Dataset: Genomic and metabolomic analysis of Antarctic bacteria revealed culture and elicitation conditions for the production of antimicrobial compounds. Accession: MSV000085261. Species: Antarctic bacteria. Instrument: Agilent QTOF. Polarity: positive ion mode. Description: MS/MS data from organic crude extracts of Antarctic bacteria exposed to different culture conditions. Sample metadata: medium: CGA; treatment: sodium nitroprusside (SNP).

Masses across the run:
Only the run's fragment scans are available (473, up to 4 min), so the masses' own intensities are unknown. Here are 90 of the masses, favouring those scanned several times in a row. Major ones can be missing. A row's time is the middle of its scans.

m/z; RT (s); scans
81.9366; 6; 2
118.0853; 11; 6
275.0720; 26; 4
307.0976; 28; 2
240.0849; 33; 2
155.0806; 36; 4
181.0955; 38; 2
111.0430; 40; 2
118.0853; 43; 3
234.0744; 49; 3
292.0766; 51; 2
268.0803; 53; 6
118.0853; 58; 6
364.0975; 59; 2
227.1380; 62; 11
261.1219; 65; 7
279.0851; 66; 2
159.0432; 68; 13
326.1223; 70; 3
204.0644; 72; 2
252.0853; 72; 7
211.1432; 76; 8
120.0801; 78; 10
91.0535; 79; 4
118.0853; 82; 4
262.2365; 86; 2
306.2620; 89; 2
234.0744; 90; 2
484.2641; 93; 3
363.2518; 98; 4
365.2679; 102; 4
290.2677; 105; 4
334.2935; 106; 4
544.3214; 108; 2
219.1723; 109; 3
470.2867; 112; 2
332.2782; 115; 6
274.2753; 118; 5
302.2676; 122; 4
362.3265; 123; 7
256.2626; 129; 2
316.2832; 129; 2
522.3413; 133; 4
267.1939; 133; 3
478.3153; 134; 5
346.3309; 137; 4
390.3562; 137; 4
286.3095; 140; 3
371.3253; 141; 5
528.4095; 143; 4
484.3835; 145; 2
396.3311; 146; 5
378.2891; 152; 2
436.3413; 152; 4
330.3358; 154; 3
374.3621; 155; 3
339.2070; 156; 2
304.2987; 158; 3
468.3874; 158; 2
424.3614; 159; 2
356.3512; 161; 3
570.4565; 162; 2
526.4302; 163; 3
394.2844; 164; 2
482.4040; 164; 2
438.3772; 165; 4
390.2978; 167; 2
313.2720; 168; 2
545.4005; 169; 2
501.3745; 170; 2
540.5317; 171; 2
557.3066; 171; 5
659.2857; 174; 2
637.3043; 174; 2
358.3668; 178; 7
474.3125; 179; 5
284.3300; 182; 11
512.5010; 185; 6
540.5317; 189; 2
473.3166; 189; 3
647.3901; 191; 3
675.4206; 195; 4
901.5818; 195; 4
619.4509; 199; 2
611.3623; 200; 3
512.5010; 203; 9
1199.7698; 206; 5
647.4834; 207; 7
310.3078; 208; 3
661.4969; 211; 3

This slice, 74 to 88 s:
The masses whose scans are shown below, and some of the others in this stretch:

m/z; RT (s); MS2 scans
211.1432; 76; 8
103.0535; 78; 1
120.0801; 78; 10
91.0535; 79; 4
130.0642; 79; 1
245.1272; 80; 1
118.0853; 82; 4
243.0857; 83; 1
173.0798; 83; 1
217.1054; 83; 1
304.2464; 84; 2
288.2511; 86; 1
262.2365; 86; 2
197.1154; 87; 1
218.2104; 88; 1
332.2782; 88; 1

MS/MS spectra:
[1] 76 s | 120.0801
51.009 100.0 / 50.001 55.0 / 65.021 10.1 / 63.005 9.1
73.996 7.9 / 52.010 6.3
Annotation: The ion is C8H10N+. Confidence 0.99.
Peaks:
- m/z 50.001 C3N+ (C5H10 lost)

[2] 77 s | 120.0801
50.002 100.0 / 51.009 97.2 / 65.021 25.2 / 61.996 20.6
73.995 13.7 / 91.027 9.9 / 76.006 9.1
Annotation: The ion is C8H10N+. Confidence 0.99.
Peaks:
- m/z 50.002 C3N+ (C5H10 lost)

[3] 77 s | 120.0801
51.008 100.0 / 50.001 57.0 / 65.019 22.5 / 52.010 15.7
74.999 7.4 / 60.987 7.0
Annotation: The ion is C8H10N+. A better scan would help confirm this. Some main peaks are unassigned, so the spectrum may be mixed.

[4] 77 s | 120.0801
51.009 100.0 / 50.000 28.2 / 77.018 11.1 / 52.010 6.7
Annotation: The ion is C8H10N+. Confidence 0.99.

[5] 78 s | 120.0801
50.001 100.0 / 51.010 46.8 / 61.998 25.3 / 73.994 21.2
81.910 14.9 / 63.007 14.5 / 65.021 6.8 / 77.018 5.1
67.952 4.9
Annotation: The ion is C8H10N+. Confidence 0.99.
Peaks:
- m/z 50.001 C3N+ (C5H10 lost)

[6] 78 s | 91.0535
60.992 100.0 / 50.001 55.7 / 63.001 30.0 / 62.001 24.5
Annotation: Best ion formula, uncertain: C7H7+. A better scan would help confirm this. Some main peaks are unassigned, so the spectrum may be mixed.

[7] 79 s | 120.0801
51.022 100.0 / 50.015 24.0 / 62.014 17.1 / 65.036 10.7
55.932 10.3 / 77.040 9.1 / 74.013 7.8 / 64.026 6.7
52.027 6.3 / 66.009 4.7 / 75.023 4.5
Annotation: The ion is C8H10N+. Confidence 1.00.
Peaks:
- m/z 51.022 C4H3+ (C4H7N lost)

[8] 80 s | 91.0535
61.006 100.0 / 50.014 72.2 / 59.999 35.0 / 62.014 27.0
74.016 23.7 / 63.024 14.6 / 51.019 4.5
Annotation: Best ion formula, uncertain: C7H7+. Confidence 0.83.
Peaks:
- m/z 63.024 C5H3+ (C2H4 lost)

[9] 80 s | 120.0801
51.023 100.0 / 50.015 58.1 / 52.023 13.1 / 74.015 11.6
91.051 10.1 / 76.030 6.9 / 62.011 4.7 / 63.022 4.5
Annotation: The ion is C8H10N+. Confidence 1.00.
Peaks:
- m/z 51.023 C4H3+ (C4H7N lost)
- m/z 63.022 C5H3+ (C3H7N lost)

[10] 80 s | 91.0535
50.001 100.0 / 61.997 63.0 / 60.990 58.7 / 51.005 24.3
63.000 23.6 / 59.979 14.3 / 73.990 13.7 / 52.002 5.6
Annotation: Best ion formula, uncertain: C7H7+. A better scan would help confirm this. Some main peaks are unassigned, so the spectrum may be mixed.

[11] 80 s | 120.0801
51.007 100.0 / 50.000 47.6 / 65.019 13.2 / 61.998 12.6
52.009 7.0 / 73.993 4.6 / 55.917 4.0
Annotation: Best ion formula, uncertain: C8H10N+. A better scan would help confirm this. Some main peaks are unassigned, so the spectrum may be mixed.

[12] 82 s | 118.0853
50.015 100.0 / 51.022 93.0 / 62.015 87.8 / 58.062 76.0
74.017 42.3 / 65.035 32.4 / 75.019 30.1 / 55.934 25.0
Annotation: The ion is C5H12NO2+. A better scan would help confirm this.

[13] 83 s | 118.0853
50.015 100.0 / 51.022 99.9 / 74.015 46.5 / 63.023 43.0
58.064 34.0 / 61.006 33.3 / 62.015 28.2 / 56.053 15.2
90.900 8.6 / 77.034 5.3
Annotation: Best ion formula, uncertain: C5H12NO2+. Confidence 0.67. Likely class: Carboxylic acids and derivatives.
Peaks:
- m/z 51.022 C4H3+
- m/z 58.064 C3H8N+ (C2H4O2 lost)

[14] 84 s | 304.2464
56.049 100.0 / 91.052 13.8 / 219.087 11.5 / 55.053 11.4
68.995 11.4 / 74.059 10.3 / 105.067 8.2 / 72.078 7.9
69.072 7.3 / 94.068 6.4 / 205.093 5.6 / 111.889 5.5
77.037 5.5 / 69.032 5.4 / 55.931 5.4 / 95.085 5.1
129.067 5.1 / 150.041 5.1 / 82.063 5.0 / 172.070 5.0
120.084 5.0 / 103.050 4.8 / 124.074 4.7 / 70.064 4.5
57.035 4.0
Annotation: Low-mass fragments fit 95.085 C7H11+, 74.059 C3H8NO+, 56.049 C3H6N+, 55.053 C4H7+. Candidate ion formulas, none certain: C16H34NO4+ 0.36. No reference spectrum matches.

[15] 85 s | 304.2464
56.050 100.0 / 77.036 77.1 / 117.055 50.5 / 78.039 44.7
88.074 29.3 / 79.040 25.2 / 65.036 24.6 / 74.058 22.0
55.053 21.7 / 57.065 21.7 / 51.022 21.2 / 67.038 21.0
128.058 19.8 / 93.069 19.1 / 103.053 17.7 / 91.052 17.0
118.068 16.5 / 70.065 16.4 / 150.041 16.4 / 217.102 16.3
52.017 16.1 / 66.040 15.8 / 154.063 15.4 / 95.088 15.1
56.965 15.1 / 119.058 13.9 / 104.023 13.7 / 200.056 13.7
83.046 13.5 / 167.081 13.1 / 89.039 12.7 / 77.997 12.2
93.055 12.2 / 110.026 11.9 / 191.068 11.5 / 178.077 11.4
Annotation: Low-mass fragments fit 89.039 C7H5+, 88.074 C4H10NO+, 74.058 C3H8NO+, 70.065 C4H8N+, 56.050 C3H6N+, 55.053 C4H7+, 52.017 C3H2N+. Commonly read as 70.065 (proline immonium), though other structures fit. No confident formula. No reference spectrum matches.

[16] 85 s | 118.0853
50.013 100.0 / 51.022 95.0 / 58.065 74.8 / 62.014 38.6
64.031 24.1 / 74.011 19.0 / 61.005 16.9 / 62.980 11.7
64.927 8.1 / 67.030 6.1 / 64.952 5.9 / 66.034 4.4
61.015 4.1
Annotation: Best ion formula, uncertain: C5H12NO2+. Confidence 0.67.
Peaks:
- m/z 51.022 C4H3+
- m/z 58.065 C3H8N+ (C2H4O2 lost)

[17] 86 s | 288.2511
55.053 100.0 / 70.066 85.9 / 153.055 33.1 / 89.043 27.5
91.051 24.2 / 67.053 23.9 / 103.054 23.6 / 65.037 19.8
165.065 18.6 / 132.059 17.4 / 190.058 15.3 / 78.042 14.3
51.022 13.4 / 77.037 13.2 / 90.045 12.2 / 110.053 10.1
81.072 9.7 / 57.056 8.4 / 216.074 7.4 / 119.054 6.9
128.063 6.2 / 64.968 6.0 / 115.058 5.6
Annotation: Best ion formula, uncertain: C16H34NO3+. Confidence 0.61.
Peaks:
- m/z 51.022 C4H3+
- m/z 55.053 C4H7+
- m/z 65.037 C5H5+
- m/z 67.053 C5H7+
- m/z 70.066 C4H8N+
- m/z 77.037 C6H5+
- m/z 103.054 C8H7+

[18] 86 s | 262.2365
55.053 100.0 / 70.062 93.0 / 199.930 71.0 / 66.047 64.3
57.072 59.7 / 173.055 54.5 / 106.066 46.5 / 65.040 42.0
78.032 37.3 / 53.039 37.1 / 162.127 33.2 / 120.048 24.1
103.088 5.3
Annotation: The ion is C14H32NO3+. A better scan would help confirm this.

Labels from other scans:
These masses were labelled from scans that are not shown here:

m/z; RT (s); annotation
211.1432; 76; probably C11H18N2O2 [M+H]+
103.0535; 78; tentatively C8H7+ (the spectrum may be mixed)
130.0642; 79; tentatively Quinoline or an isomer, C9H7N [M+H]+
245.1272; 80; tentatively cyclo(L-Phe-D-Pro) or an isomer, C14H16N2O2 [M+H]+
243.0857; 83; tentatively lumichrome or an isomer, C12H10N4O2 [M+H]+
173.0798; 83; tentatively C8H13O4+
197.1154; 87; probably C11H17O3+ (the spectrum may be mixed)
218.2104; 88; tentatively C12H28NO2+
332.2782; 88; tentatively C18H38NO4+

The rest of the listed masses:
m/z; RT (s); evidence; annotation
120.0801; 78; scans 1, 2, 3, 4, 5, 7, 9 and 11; C8H10N+
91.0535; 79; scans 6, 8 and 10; tentatively C7H7+ (the spectrum may be mixed)
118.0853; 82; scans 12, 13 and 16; probably C5H12NO2+
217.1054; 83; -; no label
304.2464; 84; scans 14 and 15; no label
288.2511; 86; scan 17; tentatively C16H34NO3+
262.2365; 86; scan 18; probably C14H32NO3+